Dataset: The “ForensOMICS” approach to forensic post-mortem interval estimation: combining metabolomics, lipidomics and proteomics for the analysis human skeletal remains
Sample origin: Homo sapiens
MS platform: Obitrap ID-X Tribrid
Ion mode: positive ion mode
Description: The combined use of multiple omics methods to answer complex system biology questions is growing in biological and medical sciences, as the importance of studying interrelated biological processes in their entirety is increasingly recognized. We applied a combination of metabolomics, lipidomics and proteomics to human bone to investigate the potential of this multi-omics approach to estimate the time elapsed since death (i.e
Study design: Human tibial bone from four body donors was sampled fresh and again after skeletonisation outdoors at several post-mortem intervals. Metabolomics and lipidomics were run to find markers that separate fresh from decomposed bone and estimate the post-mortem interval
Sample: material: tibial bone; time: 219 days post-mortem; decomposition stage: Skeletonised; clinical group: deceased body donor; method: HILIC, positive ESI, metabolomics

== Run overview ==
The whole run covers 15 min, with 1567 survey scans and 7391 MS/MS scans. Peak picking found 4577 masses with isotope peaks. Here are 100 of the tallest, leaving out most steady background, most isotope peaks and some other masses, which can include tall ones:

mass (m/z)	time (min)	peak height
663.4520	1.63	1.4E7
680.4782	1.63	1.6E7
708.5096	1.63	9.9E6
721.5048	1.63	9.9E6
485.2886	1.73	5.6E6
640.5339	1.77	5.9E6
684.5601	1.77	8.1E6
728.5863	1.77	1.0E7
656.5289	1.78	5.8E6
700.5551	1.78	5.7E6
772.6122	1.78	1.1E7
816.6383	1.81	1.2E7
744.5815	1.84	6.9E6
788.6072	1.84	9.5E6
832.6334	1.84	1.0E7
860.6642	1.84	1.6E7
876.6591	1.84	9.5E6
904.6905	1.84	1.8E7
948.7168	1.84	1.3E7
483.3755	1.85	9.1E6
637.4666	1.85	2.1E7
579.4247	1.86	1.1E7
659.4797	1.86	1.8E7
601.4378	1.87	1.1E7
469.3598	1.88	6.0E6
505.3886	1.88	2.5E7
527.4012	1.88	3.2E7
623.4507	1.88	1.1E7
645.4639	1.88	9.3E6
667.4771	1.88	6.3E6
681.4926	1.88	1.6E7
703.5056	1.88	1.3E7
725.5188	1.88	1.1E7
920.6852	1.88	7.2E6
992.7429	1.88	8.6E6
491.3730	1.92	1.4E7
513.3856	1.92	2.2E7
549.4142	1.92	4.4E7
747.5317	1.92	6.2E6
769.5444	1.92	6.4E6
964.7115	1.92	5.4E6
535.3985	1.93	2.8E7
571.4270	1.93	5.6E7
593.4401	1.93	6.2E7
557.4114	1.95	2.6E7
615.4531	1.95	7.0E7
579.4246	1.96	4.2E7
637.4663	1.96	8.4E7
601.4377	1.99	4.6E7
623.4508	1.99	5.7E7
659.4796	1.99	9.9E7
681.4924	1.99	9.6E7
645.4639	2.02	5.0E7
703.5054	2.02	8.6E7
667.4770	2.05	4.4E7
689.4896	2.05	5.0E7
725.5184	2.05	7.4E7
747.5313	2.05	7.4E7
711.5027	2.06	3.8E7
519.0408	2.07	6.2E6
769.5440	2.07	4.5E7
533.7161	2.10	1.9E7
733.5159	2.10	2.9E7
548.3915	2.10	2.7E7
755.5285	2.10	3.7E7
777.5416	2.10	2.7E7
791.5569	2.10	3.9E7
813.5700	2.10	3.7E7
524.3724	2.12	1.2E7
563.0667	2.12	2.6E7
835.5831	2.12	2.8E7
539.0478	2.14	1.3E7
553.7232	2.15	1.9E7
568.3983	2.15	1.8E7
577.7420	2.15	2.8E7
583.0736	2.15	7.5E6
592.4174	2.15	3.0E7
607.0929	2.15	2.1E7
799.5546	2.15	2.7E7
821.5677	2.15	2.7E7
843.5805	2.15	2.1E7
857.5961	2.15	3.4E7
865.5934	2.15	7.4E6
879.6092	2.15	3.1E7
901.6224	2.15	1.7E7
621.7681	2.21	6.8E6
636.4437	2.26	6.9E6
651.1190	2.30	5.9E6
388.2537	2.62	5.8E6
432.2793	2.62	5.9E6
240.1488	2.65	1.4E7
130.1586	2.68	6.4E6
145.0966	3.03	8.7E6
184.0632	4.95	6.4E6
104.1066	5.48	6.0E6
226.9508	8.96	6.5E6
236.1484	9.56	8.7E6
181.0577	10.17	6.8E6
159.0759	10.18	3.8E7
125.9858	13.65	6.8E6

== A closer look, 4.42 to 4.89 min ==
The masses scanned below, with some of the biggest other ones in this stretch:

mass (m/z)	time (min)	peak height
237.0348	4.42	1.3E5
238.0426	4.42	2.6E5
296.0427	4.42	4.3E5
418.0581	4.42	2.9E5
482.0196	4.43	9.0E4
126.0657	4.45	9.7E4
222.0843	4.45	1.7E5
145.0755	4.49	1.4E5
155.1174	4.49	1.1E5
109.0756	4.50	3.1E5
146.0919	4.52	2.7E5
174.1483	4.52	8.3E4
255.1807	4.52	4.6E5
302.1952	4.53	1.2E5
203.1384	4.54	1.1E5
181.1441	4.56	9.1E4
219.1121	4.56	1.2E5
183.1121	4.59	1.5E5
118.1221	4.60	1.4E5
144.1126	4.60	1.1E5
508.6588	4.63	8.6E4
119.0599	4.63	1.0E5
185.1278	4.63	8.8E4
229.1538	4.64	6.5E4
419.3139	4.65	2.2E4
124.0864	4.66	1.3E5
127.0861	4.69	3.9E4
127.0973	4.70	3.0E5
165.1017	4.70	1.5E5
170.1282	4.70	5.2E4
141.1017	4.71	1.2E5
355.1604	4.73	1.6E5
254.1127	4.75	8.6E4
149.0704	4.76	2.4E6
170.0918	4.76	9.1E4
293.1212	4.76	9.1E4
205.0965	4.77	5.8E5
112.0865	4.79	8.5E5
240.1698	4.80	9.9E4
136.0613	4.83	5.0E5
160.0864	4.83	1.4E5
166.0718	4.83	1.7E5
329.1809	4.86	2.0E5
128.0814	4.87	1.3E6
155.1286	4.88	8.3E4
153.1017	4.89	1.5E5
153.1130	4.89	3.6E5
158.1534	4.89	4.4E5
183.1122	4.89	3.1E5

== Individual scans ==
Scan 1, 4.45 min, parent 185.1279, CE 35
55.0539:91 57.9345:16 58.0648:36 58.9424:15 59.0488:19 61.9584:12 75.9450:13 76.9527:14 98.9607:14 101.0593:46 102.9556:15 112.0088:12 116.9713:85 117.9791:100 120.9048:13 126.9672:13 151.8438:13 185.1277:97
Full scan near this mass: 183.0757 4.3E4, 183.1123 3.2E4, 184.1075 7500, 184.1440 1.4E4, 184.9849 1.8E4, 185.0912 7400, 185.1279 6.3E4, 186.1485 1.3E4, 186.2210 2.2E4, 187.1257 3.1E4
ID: Composition C9H17N2O2+; not identified further. Another ion of the same compound would help confirm this. Much of the strong signal is not assigned to this ion.

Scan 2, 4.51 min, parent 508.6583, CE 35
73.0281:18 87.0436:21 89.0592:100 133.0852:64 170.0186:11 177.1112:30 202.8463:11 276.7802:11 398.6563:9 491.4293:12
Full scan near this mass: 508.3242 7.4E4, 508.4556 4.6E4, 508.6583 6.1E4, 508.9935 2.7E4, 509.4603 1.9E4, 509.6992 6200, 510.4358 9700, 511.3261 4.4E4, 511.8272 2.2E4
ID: Unknown. The spectrum may be mixed.

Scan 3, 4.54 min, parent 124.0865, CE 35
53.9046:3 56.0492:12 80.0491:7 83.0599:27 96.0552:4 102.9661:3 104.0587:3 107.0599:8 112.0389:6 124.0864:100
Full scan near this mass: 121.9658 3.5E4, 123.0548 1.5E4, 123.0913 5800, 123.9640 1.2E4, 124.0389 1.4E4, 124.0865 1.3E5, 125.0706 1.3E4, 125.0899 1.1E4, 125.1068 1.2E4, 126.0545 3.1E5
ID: Composition C6H10N3+; not identified further.
Peak formulas, by exact mass: 56.0492: C3H6N+ loss of C3H4N2 | 80.0491: C5H6N+ loss of CH4N2 | 83.0599: C4H7N2+ loss of C2H3N | 96.0552: C4H6N3+ loss of C2H4 | 107.0599: C6H7N2+ loss of NH3 | 124.0864: C6H10N3+ precursor

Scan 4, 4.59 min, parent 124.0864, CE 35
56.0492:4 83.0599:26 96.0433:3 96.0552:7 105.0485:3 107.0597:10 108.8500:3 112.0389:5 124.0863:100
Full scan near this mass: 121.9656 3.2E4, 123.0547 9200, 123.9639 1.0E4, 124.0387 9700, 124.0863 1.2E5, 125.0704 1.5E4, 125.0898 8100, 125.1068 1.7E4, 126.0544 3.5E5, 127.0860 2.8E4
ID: Composition C6H10N3+; not identified further.
Peak formulas, by exact mass: 56.0492: C3H6N+ loss of C3H4N2 | 83.0599: C4H7N2+ loss of C2H3N | 96.0552: C4H6N3+ loss of C2H4 | 107.0597: C6H7N2+ loss of NH3 | 124.0863: C6H10N3+ precursor

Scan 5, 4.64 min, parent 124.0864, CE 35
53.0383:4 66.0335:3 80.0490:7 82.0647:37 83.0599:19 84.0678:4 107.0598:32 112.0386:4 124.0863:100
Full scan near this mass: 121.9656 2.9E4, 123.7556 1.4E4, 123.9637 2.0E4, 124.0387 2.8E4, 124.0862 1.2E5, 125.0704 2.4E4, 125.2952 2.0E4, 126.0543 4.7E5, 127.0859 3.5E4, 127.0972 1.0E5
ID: Composition C6H10N3+; not identified further. Class: Diazines.
Peak formulas, by exact mass: 53.0383: C4H5+ loss of C2H5N3 | 66.0335: C4H4N+ loss of C2H6N2 | 80.0490: C5H6N+ loss of CH4N2 | 82.0647: C5H8N+ loss of CH2N2 | 83.0599: C4H7N2+ loss of C2H3N | 107.0598: C6H7N2+ loss of NH3 | 124.0863: C6H10N3+ precursor

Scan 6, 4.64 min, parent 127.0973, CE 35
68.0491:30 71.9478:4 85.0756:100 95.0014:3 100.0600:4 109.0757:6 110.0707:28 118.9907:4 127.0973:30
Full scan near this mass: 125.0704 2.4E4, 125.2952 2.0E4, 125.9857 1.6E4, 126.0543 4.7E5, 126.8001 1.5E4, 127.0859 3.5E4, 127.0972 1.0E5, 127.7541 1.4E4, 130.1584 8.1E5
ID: Likely formula C5H10N4 ([M+H]+, ion C5H11N4+). Class: Organonitrogen compounds.
Peak formulas, by exact mass: 68.0491: C4H6N+ loss of CH5N3 | 85.0756: C4H9N2+ loss of CH2N2 | 110.0707: C5H8N3+ loss of NH3 | 127.0973: C5H11N4+ precursor
Ranked candidates for C5H10N4 [M+H]+: 2-(3-cyanopropyl)guanidine, N#CCCCN=C(N)N, p=49% | 5,6-dihydro-1H-pyridazine-2-carboximidamide, N=C(N)N1C=CCCN1, p=4% | none of these, p=47%

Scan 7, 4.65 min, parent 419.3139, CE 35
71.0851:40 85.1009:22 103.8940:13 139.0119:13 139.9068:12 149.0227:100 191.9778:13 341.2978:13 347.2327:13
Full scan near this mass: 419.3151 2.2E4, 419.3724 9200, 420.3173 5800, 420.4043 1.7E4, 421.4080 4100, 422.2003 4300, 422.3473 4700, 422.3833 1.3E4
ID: [M+H]+ of C26H42O4; a weak lead is Diisononyl phthalate, CC(C)CCCCCCOC(=O)c1ccccc1C(=O)OCCCCCCC(C)C or something close to it. This scan alone may not settle the call.
Peak formulas, by exact mass: 71.0851: C5H11+ | 85.1009: C6H13+ | 149.0227: C8H5O3+
Ranked candidates for C26H42O4 [M+H]+: Diisononyl phthalate, CC(C)CCCCCCOC(=O)c1ccccc1C(=O)OCCCCCCC(C)C, p=24% | Octyl decyl phthalate, CCCCCCCCCCOC(=O)c1ccccc1C(=O)OCCCCCCCC, p=4% | Dinonyl phthalate, CCCCCCCCCOC(=O)c1ccccc1C(=O)OCCCCCCCCC, p=3% | 2-O-(5-methylhexyl) 1-O-undecyl benzene-1,2-dicarboxylate, CCCCCCCCCCCOC(=O)c1ccccc1C(=O)OCCCCC(C)C, p=3% | CC(C)CCCCCCCCOC(=O)c1ccccc1C(=O)OCCCCC(C)C, p=3% | none of these, p=63%

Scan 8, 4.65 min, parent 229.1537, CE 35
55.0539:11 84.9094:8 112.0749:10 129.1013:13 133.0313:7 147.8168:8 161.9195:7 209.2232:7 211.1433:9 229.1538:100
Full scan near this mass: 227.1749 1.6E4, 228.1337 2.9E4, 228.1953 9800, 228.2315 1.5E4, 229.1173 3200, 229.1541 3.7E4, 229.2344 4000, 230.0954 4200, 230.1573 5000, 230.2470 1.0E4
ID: Ion formula probably C11H21N2O3+.
Peak formulas, by exact mass: 55.0539: C4H7+ | 112.0749: C6H10NO+ | 129.1013: C6H13N2O+ | 211.1433: C11H19N2O2+ loss of H2O | 229.1538: C11H21N2O3+ precursor

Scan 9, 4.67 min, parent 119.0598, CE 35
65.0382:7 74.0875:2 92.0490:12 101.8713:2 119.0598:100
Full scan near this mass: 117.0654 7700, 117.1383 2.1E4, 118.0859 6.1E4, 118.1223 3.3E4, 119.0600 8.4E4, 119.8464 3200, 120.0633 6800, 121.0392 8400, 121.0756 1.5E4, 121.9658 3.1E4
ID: Likely formula C7H6N2 ([M+H]+, ion C7H7N2+).
Peak formulas, by exact mass: 65.0382: C5H5+ loss of C2H2N2 | 92.0490: C6H6N+ loss of HCN | 119.0598: C7H7N2+ precursor
Ranked candidates for C7H6N2 [M+H]+: 7-Azaindole, c1cnc2[nH]ccc2c1, p=43% | Indazole, c1ccc2[nH]ncc2c1, p=7% | none of these, p=50%

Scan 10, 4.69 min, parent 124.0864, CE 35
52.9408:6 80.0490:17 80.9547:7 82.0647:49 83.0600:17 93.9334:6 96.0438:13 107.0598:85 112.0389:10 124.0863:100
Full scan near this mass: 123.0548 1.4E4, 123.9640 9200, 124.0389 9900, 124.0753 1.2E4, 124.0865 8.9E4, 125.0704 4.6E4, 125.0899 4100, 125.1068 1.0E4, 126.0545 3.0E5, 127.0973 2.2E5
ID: Composition C6H10N3+; not identified further.
Peak formulas, by exact mass: 80.0490: C5H6N+ loss of CH4N2 | 82.0647: C5H8N+ loss of CH2N2 | 83.0600: C4H7N2+ loss of C2H3N | 107.0598: C6H7N2+ loss of NH3 | 124.0863: C6H10N3+ precursor

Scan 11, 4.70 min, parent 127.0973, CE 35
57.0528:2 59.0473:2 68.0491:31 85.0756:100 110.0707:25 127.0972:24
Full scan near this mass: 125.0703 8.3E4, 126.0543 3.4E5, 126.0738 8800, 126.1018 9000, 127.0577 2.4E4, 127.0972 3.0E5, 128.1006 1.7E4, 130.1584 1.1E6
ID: Likely formula C5H10N4 ([M+H]+, ion C5H11N4+). Class: Organonitrogen compounds.
Peak formulas, by exact mass: 68.0491: C4H6N+ loss of CH5N3 | 85.0756: C4H9N2+ loss of CH2N2 | 110.0707: C5H8N3+ loss of NH3 | 127.0972: C5H11N4+ precursor
Ranked candidates for C5H10N4 [M+H]+: 2-(3-cyanopropyl)guanidine, N#CCCCN=C(N)N, p=49% | 5,6-dihydro-1H-pyridazine-2-carboximidamide, N=C(N)N1C=CCCN1, p=4% | none of these, p=47%

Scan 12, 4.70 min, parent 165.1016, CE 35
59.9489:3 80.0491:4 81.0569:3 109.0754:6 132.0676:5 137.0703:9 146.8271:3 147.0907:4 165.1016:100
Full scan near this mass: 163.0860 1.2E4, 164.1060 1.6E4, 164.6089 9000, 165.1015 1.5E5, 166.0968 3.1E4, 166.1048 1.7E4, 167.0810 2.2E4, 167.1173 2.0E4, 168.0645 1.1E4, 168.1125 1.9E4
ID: Composition C9H13N2O+; not identified further.
Peak formulas, by exact mass: 80.0491: C5H6N+ loss of C4H7NO | 109.0754: C6H9N2+ loss of C3H4O | 132.0676: C8H8N2+• | 137.0703: C7H9N2O+ loss of C2H4 | 147.0907: C9H11N2+ loss of H2O | 165.1016: C9H13N2O+ precursor

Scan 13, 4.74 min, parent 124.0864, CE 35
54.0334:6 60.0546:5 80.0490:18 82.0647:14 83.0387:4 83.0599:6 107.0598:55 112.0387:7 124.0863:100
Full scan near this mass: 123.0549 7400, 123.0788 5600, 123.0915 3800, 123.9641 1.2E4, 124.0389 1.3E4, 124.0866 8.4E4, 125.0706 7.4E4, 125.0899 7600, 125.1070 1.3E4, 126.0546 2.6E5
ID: Composition C6H10N3+; not identified further.
Peak formulas, by exact mass: 54.0334: C3H4N+ loss of C3H6N2 | 80.0490: C5H6N+ loss of CH4N2 | 82.0647: C5H8N+ loss of CH2N2 | 83.0599: C4H7N2+ loss of C2H3N | 107.0598: C6H7N2+ loss of NH3 | 124.0863: C6H10N3+ precursor

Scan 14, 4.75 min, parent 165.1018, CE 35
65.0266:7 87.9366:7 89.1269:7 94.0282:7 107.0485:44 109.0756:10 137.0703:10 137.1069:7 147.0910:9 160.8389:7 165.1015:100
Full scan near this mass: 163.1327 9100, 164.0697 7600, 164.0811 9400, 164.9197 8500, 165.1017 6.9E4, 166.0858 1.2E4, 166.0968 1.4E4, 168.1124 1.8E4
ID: Composition C9H13N2O+; not identified further.
Peak formulas, by exact mass: 65.0266: C4H3N+• | 94.0282: C5H4NO+ loss of C4H9N | 107.0485: C7H7O+ loss of C2H6N2 | 109.0756: C6H9N2+ loss of C3H4O | 137.0703: C7H9N2O+ loss of C2H4 | 137.1069: C8H13N2+ loss of CO | 147.0910: C9H11N2+ loss of H2O | 165.1015: C9H13N2O+ precursor

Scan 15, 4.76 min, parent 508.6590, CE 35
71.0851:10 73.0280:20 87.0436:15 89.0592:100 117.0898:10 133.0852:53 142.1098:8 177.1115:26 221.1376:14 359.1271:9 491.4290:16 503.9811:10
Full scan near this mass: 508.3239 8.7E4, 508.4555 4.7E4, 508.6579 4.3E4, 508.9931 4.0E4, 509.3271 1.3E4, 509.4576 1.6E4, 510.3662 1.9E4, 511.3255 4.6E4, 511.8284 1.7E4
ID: No confident match or formula. The spectrum may be mixed.

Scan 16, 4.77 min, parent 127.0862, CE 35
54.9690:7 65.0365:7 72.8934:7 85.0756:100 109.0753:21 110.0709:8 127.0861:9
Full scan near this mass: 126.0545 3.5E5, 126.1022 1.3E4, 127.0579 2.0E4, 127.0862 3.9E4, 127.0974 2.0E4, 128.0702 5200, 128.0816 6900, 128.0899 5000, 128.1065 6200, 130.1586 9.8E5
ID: Composition C6H11N2O+; not identified further.
Peak formulas, by exact mass: 85.0756: C4H9N2+ loss of C2H2O | 109.0753: C6H9N2+ loss of H2O | 127.0861: C6H11N2O+ precursor

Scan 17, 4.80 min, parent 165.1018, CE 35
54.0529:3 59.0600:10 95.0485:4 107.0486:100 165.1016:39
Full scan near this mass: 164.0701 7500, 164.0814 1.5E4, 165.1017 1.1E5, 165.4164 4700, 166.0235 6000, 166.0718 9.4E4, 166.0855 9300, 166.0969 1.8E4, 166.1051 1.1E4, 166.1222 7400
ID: Composition C9H13N2O+; not identified further.
Peak formulas, by exact mass: 59.0600: C2H7N2+ | 107.0486: C7H7O+ loss of C2H6N2 | 165.1016: C9H13N2O+ precursor
Ranked candidates for C9H12N2O [M+H]+: N'-(3-hydroxyphenyl)-N,N-dimethylformamidine, CN(C)C=Nc1cccc(O)c1, p=15% | 3-(4-hydroxyphenyl)propanimidamide, N=C(N)CCc1ccc(O)cc1, p=7% | none of these, p=78%

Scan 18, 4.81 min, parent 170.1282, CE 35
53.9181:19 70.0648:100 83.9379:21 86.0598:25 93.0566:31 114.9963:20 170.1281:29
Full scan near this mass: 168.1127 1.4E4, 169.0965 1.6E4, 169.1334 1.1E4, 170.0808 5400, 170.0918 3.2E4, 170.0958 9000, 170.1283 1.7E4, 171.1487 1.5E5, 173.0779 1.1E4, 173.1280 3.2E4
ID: Ion formula probably C8H16N3O+. The spectrum may be mixed.
Peak formulas, by exact mass: 70.0648: C4H8N+ | 86.0598: C4H8NO+ loss of C4H8N2 | 93.0566: C6H7N+• | 170.1281: C8H16N3O+ precursor

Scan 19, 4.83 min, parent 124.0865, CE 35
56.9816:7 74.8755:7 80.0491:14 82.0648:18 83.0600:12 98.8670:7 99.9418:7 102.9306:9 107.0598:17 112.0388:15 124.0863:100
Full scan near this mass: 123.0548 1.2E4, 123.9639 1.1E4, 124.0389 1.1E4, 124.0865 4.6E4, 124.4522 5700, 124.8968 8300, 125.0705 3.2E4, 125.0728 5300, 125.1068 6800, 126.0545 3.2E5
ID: Composition C6H10N3+; not identified further.
Peak formulas, by exact mass: 80.0491: C5H6N+ loss of CH4N2 | 82.0648: C5H8N+ loss of CH2N2 | 83.0600: C4H7N2+ loss of C2H3N | 107.0598: C6H7N2+ loss of NH3 | 124.0863: C6H10N3+ precursor

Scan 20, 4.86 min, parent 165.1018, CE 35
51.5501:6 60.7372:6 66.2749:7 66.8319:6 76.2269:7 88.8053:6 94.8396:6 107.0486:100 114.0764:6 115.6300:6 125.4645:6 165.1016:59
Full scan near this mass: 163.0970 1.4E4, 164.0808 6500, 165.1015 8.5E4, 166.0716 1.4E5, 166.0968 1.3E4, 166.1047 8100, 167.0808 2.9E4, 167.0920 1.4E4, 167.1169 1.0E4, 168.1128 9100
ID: Composition C9H13N2O+; not identified further. This scan alone may not settle the call.
Peak formulas, by exact mass: 107.0486: C7H7O+ loss of C2H6N2 | 165.1016: C9H13N2O+ precursor
Ranked candidates for C9H12N2O [M+H]+: N'-(3-hydroxyphenyl)-N,N-dimethylformamidine, CN(C)C=Nc1cccc(O)c1, p=14% | 3-(4-hydroxyphenyl)propanimidamide, N=C(N)CCc1ccc(O)cc1, p=6% | none of these, p=80%

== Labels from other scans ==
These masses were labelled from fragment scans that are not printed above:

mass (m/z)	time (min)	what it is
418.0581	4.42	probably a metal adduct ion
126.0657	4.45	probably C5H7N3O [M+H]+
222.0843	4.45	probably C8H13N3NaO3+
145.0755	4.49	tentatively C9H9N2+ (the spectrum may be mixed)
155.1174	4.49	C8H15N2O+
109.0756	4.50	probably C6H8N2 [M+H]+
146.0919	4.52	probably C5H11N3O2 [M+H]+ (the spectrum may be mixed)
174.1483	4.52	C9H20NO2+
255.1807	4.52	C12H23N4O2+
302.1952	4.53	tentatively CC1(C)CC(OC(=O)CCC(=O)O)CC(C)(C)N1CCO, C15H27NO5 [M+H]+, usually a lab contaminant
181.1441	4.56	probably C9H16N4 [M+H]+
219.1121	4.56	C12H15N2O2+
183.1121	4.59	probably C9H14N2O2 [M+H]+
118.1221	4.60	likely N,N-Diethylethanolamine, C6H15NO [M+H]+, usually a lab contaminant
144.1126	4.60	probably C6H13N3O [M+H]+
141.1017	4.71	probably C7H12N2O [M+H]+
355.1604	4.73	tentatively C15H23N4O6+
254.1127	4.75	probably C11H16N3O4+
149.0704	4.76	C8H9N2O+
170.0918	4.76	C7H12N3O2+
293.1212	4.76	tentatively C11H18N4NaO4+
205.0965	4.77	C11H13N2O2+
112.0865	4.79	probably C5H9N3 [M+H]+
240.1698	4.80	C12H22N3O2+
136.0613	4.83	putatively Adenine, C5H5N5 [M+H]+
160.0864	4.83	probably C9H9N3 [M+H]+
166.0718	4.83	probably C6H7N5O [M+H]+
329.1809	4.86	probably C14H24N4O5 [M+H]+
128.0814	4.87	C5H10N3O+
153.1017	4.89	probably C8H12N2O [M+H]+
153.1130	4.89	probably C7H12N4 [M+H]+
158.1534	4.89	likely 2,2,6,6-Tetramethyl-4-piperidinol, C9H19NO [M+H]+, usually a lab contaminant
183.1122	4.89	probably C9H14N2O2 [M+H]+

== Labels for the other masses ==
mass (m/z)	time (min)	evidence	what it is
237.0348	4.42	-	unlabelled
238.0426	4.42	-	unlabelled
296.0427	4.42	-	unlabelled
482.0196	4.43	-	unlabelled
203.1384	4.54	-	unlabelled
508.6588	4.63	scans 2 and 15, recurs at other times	unlabelled (perhaps background, or a peak's tail)
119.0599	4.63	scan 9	probably C7H6N2 [M+H]+
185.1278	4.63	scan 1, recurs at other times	probably C9H17N2O2+ (the spectrum may be mixed) (perhaps background, or a peak's tail)
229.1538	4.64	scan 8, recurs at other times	tentatively C11H21N2O3+ (perhaps background, or a peak's tail)
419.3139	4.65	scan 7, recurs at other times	tentatively Diisononyl phthalate or an isomer, C26H42O4 [M+H]+, usually a lab contaminant (perhaps background, or a peak's tail)
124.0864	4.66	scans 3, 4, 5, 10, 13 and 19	C6H10N3+
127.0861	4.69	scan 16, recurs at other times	C6H11N2O+ (perhaps background, or a peak's tail)
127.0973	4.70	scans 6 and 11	probably C5H10N4 [M+H]+
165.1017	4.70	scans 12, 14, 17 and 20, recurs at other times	C9H13N2O+ (perhaps background, or a peak's tail)
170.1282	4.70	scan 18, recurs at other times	tentatively C8H16N3O+ (the spectrum may be mixed) (perhaps background, or a peak's tail)
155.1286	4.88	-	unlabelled